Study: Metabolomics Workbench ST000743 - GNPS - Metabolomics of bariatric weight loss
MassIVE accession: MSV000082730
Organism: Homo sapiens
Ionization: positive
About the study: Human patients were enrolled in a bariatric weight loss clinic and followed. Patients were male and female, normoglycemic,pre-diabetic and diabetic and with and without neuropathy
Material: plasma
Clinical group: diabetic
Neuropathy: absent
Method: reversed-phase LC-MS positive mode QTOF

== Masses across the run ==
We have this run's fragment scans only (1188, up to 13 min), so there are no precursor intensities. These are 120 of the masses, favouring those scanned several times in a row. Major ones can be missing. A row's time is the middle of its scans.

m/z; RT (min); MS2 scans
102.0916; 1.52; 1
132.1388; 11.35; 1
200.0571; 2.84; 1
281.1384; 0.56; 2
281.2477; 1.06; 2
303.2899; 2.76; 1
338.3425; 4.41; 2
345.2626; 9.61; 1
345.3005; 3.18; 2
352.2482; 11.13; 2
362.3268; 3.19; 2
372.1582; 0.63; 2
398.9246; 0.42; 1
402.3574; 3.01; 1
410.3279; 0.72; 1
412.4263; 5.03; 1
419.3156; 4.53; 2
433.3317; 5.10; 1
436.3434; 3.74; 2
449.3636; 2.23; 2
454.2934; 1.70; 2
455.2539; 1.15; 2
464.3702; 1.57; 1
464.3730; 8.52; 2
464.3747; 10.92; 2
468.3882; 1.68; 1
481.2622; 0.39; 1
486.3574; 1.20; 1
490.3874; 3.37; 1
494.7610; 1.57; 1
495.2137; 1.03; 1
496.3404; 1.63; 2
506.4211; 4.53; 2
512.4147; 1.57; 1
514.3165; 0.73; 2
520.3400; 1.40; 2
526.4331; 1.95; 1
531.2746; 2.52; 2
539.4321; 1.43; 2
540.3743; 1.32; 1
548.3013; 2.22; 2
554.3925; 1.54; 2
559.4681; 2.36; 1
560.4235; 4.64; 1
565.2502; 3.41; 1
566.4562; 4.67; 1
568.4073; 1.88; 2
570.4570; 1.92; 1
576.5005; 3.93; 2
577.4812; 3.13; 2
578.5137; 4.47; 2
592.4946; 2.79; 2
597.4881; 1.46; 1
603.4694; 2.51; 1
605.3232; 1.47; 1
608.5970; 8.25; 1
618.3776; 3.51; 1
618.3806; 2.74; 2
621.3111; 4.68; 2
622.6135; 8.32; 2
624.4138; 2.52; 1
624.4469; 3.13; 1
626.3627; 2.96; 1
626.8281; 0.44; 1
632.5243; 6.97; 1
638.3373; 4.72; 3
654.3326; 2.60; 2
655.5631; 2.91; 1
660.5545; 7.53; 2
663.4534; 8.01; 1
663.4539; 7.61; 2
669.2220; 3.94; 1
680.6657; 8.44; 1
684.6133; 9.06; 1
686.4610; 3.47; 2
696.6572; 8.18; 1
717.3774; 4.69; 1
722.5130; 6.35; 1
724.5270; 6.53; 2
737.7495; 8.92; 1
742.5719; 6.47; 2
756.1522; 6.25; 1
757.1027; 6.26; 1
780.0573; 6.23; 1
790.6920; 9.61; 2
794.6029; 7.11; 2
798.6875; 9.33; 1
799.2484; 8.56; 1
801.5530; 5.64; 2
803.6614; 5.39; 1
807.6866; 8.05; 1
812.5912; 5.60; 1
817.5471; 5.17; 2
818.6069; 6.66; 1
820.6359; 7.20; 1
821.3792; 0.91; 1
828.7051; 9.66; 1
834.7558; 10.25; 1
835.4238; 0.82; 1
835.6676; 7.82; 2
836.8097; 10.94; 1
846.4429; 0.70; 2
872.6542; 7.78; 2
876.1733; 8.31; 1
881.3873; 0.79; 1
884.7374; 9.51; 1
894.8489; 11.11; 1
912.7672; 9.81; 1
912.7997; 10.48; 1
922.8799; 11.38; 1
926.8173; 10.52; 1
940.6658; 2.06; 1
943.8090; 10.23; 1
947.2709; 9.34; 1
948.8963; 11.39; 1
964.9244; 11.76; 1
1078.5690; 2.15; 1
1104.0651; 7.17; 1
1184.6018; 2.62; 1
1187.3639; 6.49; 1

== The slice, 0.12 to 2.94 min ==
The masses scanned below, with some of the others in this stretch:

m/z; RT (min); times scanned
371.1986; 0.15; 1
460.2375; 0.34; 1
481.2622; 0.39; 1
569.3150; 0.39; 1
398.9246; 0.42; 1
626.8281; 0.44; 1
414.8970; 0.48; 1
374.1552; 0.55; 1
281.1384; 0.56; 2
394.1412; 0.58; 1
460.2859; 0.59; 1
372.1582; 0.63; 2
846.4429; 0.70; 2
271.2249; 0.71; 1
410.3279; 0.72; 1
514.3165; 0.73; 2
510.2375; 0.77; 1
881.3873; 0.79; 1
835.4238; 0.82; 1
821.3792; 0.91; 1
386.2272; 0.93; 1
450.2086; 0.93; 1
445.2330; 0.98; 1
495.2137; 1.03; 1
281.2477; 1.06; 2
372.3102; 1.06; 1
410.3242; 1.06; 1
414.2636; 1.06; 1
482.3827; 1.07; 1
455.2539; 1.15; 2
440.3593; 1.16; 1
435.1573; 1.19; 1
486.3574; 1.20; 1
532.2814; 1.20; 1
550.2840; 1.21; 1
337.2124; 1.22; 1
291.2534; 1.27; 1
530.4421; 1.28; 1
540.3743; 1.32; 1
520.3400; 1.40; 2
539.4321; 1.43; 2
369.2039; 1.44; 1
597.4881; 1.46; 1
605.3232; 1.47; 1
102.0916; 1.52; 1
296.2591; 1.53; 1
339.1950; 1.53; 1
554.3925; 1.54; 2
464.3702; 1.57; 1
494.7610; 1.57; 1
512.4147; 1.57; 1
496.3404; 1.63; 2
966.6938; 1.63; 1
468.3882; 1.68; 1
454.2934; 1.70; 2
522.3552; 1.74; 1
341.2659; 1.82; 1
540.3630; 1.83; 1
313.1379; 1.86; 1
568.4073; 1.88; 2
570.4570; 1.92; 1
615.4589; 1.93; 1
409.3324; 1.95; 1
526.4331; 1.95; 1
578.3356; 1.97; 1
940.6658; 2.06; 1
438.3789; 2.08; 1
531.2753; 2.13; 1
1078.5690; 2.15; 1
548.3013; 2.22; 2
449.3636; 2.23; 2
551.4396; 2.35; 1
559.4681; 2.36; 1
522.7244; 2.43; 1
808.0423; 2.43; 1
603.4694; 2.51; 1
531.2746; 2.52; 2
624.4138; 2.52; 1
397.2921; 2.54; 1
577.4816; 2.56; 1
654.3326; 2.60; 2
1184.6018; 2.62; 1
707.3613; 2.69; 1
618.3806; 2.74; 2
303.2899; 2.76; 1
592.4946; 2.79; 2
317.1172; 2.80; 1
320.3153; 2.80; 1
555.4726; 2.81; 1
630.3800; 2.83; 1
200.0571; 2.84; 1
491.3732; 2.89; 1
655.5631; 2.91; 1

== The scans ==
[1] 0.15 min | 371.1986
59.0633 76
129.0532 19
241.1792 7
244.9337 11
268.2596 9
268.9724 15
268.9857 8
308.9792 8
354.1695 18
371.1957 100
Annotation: Formula: undetermined. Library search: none.

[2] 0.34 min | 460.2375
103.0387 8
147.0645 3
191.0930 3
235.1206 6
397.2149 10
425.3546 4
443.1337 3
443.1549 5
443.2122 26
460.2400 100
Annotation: Neutral losses: NH3 to 443.2122. Fragments with one fitting formula: 103.0387 C4H7O3+. Formula: undetermined. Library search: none.

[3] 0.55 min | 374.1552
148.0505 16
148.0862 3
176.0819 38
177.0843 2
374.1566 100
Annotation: [M+H]+ of C19H22ClN5O; best candidate, uncertain: Trazodone, O=c1n(CCCN2CCN(c3cccc(Cl)c3)CC2)nc2ccccn12. The selected precursor is its M+2 isotope peak. (p = 0.63)

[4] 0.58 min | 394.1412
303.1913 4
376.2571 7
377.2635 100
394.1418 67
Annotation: The ion is C19H22ClN5NaO+. This ion alone may not settle the call. Some main peaks are unassigned, so the spectrum may be mixed.

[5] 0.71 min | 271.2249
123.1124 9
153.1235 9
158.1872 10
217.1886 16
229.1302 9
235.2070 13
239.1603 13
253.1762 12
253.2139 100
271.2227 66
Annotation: Neutral losses: H2O to 253.2139. Formula: undetermined. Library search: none.

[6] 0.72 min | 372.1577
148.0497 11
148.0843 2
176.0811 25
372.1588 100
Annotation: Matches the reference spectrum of Trazodone. Formula C19H22ClN5O, ion [M+H]+, structure O=c1n(CCCN2CCN(c3cccc(Cl)c3)CC2)nc2ccccn12. No standard was run, so an isomer is possible.
Peaks: m/z 148.0497 C7H6N3O+; m/z 176.0811 C9H10N3O+; m/z 372.1588 C19H23ClN5O+ (precursor)

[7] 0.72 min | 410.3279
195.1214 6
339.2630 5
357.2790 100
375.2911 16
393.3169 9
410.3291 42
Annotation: [M+NH4]+ of C24H40O4; probably Deoxycholic acid, CC(CCC(=O)O)C1CCC2C3CCC4CC(O)CCC4(C)C3CC(O)C12C or a near isomer. (p = 0.75). Class: Steroids and steroid derivatives.
Peaks: m/z 357.2790 C24H37O2+ (loss of 2 H2O + NH3); m/z 375.2911 C24H39O3+ (loss of H2O + NH3); m/z 410.3291 C24H44NO4+ (precursor)
Chance of each structure for C24H40O4 [M+NH4]+: Deoxycholic acid, CC(CCC(=O)O)C1CCC2C3CCC4CC(O)CCC4(C)C3CC(O)C12C: 0.37; ChenoDeoxyCholic acid, CC(CCC(=O)O)C1CCC2C3C(O)CC4CC(O)CCC4(C)C3CCC12C: 0.08; Hyodeoxycholic acid, CC(CCC(=O)O)C1CCC2C3CC(O)C4CC(O)CCC4(C)C3CCC12C: 0.08; CC(CCC(=O)O)C1CCC2C3CCC4CC(O)CCC4(C)C3C(O)CC12C: 0.05; 1beta,3alpha-Dihydroxy-5beta-cholan-24-oic Acid, CC(CCC(=O)O)C1CCC2C3CCC4CC(O)CC(O)C4(C)C3CCC12C: 0.04; something else: 0.38

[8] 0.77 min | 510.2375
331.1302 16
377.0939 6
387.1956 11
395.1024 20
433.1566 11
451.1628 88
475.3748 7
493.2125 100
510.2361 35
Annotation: Neutral losses: NH3 to 493.2125, C3H9N to 451.1628. Tentative formulas, best first: C31H32N3O4+, score 0.54. If C31H32N3O4+: fragment formulas: 493.2125 C31H29N2O4+, 451.1628 C28H23N2O4+, 433.1566 C28H21N2O3+, 395.1024 C24H15N2O4+, 387.1956 C26H27O3+. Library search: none.

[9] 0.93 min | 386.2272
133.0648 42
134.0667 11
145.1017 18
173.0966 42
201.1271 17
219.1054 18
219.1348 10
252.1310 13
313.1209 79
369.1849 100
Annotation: Fragments with one fitting formula: 145.1017 C11H13+. Formula: undetermined. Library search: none.

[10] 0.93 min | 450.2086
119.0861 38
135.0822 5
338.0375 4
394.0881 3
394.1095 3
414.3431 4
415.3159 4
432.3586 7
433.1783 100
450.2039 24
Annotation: Fragments with one fitting formula: 119.0861 C9H11+. Tentative formulas, best first: C30H28NO3+, score 0.21. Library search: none.

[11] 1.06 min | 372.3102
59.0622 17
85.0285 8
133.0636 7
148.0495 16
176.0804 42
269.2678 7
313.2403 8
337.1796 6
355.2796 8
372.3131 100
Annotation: Best ion formula, uncertain: C21H42NO4+.

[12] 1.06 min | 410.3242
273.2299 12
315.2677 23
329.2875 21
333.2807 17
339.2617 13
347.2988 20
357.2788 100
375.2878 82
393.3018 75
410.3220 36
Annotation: Neutral losses: H2O + NH3 to 375.2878. Tentative formulas, best first: C24H44NO4+, score 0.32. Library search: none.

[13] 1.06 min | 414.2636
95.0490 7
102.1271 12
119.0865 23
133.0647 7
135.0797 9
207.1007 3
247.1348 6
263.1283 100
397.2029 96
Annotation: Fragments with one fitting formula: 119.0865 C9H11+, 102.1271 C6H16N+. Formula: undetermined. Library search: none.

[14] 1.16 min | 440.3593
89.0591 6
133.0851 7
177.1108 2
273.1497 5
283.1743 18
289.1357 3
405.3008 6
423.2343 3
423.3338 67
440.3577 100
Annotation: [M+NH4]+ of C22H46O7; a weak lead is CCCCCCCCCCOCCOCCOCCOCCOCCOCCO or something close to it. (p = 0.52).
Peaks: m/z 89.0591 C4H9O2+; m/z 133.0851 C6H13O3+; m/z 283.1743 C12H27O7+; m/z 423.3338 C22H47O7+ (loss of NH3); m/z 440.3577 C22H50NO7+ (precursor)

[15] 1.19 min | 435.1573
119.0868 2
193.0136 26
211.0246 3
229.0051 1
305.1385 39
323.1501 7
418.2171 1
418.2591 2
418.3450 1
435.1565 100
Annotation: Best ion formula, uncertain: C24H28KO5+. This ion alone may not settle the call. (p = 0.58).
Peaks: m/z 193.0136 C9H5O5+; m/z 305.1385 C17H21O5+; m/z 435.1565 C24H28KO5+ (precursor)

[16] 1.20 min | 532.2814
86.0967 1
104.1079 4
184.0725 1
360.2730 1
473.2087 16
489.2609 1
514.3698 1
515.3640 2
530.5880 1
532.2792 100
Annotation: Neutral losses: C3H9N to 473.2087. Fragments with one fitting formula: 104.1079 C5H14NO+. Often a marker: 104.1079 (choline); isomers are possible. Formula: undetermined. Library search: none.

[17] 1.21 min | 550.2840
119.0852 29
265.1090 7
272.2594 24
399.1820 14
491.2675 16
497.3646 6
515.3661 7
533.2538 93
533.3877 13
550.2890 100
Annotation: Fragments with one fitting formula: 119.0852 C9H11+. Tentative formulas, best first: C29H44NO7S+, score 0.17. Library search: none.

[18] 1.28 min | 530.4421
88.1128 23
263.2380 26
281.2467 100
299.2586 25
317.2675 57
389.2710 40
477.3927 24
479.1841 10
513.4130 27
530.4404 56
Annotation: Best ion formula, uncertain: C30H60NO6+. (p = 0.77).
Peaks: m/z 263.2380 C18H31O+; m/z 281.2467 C18H33O2+; m/z 299.2586 C18H35O3+; m/z 317.2675 C18H37O4+; m/z 477.3927 C30H53O4+ (loss of 2 H2O + NH3); m/z 513.4130 C30H57O6+ (loss of NH3); m/z 530.4404 C30H60NO6+ (precursor)

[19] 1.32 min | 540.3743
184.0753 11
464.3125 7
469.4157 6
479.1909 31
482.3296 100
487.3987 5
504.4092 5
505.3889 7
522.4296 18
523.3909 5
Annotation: Best ion formula, uncertain: C27H50N5O6+. The call may need more than this one scan.

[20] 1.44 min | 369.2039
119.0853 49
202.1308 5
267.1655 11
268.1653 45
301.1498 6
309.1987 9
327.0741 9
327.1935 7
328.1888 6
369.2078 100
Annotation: Neutral losses: C2H2O to 327.1935. Fragments with one fitting formula: 119.0853 C9H11+. Formula: undetermined. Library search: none.

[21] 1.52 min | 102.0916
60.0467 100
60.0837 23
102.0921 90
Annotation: Best ion formula, uncertain: C5H12NO+.

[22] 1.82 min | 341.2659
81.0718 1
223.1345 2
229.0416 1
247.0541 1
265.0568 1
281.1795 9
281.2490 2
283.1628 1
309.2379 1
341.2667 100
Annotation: Best ion formula, uncertain: C18H38NaO4+. This ion alone may not settle the call.

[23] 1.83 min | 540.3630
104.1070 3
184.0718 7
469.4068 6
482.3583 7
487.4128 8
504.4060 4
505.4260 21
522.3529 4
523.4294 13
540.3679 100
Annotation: Neutral losses: H2O to 522.3529. Fragments with one fitting formula: 104.1070 C5H14NO+. Often a marker: 104.1070 (choline); isomers are possible. Formula: undetermined. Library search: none.

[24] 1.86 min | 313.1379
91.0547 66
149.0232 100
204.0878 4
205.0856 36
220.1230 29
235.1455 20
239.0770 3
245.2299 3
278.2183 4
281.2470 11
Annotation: Fragments with one fitting formula: 91.0547 C7H7+. Often a marker: 91.0547 (benzyl or tropylium); isomers are possible. Tentative formulas, best first: C14H21N2O6+, score 0.09. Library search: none.

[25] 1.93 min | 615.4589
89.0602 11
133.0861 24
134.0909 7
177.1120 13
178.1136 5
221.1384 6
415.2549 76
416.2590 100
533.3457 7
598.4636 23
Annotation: The ion is C36H64NaO6+. This ion alone may not settle the call.

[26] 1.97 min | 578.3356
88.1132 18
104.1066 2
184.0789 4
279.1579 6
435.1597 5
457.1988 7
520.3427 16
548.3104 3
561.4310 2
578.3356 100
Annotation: Fragments with one fitting formula: 104.1066 C5H14NO+. Formula: undetermined. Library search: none.

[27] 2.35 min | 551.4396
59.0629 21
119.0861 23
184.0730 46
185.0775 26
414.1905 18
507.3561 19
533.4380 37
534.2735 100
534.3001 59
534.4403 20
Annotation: Fragments with one fitting formula: 119.0861 C9H11+. Formula: undetermined. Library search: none.

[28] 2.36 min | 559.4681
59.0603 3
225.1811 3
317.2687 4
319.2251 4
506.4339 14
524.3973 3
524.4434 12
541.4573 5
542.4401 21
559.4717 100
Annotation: Neutral losses: NH3 to 542.4401, H2O to 541.4573. Fragments with one fitting formula: 59.0603 C2H7N2+. Formula: undetermined. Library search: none.

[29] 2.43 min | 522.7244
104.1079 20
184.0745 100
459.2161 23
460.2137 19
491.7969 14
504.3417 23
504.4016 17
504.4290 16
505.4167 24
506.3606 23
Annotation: Fragments with one fitting formula: 104.1079 C5H14NO+. Often a marker: 104.1079 (choline); isomers are possible. Formula: undetermined. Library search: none.

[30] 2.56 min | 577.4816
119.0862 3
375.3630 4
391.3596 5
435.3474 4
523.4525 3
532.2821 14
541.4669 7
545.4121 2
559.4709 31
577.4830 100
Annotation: Neutral losses: H2O to 559.4709. Fragments with one fitting formula: 119.0862 C9H11+. Formula: undetermined. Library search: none.

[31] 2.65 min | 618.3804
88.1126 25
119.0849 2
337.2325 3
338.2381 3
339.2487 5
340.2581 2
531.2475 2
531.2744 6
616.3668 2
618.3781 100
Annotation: Fragments with one fitting formula: 119.0849 C9H11+, 88.1126 C5H14N+. Formula: undetermined. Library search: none.

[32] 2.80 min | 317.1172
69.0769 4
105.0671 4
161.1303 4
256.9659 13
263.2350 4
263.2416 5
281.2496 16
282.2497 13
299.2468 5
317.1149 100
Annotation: Formula: undetermined. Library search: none.

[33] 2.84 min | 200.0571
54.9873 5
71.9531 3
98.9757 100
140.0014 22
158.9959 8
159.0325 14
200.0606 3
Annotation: Probably not a sample metabolite as such: calcium adduct ion, CaC5H15NO3Na+. (p = 0.61)

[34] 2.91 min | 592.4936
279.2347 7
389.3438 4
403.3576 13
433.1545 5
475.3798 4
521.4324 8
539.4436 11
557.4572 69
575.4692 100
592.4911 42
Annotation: C36H66NO5+; most likely C36H62O5 as [M+NH4]+. No structure assigned. (p = 0.90).
Peaks: m/z 403.3576 C27H47O2+; m/z 521.4324 C36H57O2+; m/z 539.4436 C36H59O3+ (loss of 2 H2O + NH3); m/z 557.4572 C36H61O4+ (loss of H2O + NH3); m/z 575.4692 C36H63O5+ (loss of NH3); m/z 592.4911 C36H66NO5+ (precursor)

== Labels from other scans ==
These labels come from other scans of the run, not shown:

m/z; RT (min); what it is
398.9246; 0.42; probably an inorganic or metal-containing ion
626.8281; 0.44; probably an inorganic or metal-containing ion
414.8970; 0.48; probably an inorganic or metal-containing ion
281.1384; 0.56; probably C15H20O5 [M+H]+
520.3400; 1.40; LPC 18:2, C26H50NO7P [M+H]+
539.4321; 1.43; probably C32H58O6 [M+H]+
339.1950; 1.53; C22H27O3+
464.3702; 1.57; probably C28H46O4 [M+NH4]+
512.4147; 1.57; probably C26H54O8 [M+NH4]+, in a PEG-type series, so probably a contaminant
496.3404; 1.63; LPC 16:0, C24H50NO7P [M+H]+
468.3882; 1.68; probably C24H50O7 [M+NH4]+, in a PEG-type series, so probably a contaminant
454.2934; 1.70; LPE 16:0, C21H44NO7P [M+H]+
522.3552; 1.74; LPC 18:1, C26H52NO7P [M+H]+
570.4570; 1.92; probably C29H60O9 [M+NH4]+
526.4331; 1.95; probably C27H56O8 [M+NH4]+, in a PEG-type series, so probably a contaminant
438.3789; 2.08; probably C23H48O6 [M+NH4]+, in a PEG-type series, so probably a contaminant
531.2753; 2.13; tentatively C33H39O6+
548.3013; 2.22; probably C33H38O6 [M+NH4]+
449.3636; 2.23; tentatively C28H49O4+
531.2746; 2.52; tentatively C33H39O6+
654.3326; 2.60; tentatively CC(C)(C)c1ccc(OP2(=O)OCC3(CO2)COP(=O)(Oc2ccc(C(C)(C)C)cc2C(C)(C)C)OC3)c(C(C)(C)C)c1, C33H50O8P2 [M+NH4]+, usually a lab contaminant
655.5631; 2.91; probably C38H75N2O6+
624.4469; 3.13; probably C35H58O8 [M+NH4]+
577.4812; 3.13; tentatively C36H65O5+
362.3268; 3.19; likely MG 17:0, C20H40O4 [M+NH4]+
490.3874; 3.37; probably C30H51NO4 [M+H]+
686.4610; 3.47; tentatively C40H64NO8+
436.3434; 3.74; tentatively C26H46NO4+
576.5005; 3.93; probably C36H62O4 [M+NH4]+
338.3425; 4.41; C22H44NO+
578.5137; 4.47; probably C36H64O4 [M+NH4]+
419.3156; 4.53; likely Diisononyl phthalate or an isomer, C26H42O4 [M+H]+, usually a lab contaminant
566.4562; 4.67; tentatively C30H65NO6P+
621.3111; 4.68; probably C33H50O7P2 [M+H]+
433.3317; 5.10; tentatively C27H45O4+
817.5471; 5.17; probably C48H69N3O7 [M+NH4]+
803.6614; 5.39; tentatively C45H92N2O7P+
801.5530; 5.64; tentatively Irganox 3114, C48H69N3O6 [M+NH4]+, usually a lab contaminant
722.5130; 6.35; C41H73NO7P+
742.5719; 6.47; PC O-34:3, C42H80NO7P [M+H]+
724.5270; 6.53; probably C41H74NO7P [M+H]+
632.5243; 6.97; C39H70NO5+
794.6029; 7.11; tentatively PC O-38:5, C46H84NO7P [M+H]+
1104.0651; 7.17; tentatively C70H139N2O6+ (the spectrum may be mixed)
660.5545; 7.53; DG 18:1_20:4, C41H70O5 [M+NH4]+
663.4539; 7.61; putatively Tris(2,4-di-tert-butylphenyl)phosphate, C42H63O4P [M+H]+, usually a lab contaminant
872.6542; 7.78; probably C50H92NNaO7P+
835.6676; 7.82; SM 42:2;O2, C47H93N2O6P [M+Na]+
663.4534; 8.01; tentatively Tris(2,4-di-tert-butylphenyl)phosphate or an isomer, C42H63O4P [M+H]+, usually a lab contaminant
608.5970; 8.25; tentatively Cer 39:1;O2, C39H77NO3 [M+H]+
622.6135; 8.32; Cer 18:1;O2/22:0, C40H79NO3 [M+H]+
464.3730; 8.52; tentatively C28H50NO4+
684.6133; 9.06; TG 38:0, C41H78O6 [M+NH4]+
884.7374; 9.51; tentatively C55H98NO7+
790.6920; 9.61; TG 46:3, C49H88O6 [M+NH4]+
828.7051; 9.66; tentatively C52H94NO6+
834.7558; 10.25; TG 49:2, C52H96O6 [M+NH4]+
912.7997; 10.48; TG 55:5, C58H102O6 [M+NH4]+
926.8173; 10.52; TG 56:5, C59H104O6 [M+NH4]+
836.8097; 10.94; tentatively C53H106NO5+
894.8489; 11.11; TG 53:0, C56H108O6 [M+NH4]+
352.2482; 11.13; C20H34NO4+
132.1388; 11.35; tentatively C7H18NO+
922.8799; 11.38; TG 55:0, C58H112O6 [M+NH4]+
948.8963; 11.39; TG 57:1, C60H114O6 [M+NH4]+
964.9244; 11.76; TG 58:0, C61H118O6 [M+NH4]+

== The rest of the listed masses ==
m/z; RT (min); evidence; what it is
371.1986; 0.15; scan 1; not assigned
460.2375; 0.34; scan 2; not assigned
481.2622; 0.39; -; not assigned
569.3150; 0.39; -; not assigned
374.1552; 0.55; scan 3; perhaps an isotope peak of C19H23ClN5O+
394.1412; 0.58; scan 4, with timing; probably [M+Na]+ of the molecule that gives 372.1582 (putatively Trazodone)
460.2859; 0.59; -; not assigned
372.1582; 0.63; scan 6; putatively Trazodone, C19H22ClN5O [M+H]+
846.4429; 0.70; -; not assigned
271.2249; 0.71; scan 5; not assigned
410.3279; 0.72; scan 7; likely Deoxycholic acid or an isomer, C24H40O4 [M+NH4]+
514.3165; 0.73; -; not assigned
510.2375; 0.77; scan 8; not assigned
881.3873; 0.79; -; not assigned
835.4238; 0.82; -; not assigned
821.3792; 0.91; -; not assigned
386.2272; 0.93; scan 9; not assigned
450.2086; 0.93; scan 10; not assigned
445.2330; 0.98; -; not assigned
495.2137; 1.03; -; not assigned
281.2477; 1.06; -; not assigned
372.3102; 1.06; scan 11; tentatively C21H42NO4+
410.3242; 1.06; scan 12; not assigned
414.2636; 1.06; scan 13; not assigned
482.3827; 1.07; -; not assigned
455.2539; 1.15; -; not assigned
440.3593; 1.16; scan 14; tentatively CCCCCCCCCCOCCOCCOCCOCCOCCOCCO or an isomer, C22H46O7 [M+NH4]+, usually a lab contaminant
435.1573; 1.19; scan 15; tentatively C24H28KO5+
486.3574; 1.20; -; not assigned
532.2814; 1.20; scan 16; not assigned
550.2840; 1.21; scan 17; not assigned
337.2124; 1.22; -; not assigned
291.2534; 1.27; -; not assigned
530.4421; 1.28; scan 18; tentatively C30H60NO6+
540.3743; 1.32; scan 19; tentatively C27H50N5O6+
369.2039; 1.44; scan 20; not assigned
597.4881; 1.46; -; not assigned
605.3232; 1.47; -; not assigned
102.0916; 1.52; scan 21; tentatively C5H12NO+
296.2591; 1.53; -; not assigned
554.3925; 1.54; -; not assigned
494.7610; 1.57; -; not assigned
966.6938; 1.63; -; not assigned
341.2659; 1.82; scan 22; tentatively C18H38NaO4+
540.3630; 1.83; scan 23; not assigned
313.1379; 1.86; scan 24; not assigned
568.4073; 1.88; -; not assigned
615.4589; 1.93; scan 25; probably C36H64NaO6+
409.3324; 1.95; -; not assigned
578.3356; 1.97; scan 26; not assigned
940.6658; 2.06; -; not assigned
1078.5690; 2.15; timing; probably [2M+NH4]+ of the molecule that gives 548.3013 (C33H38O6)
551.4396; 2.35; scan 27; not assigned
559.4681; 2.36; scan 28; not assigned
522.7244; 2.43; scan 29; not assigned
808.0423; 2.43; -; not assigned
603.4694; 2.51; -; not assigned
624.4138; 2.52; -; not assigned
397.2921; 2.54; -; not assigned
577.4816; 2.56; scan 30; not assigned
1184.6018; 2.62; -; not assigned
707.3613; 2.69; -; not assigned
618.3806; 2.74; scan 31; not assigned
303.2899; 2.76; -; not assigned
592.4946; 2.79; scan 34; probably C36H62O5 [M+NH4]+
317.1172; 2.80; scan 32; not assigned
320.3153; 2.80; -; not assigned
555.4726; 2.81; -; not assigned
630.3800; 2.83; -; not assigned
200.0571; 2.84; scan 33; probably a calcium adduct ion
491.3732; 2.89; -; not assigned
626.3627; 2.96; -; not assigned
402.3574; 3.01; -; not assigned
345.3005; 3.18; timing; probably [M+H]+ of the molecule that gives 362.3268 (likely MG 17:0)
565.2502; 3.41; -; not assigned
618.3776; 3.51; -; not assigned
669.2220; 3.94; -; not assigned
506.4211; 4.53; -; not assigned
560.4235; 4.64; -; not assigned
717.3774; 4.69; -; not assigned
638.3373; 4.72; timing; probably [M+NH4]+ of the molecule that gives 621.3111 (C33H50O7P2)
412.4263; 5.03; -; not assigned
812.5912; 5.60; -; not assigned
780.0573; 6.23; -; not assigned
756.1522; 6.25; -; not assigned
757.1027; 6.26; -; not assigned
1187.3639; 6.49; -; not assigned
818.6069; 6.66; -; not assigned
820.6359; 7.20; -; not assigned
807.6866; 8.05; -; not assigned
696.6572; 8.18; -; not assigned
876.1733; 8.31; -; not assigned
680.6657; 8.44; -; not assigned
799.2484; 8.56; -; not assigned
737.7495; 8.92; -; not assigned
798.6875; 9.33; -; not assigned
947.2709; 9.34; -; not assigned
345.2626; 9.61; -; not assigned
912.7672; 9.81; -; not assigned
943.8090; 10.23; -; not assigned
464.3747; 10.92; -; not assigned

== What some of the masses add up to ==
- At 0.63 min, 2 masses probably come from one molecule, putatively Trazodone (C19H22ClN5O): 372.1582 [M+H]+ and 394.1412 [M+Na]+.
- At 2.22 min, 2 masses probably come from one molecule, C33H38O6: 548.3013 [M+NH4]+ and 1078.5690 [2M+NH4]+.
- At 3.19 min, 2 masses probably come from one molecule, likely MG 17:0 (C20H40O4): 362.3268 [M+NH4]+ and 345.3005 [M+H]+.
- At 4.68 min, 2 masses probably come from one molecule, C33H50O7P2: 621.3111 [M+H]+ and 638.3373 [M+NH4]+.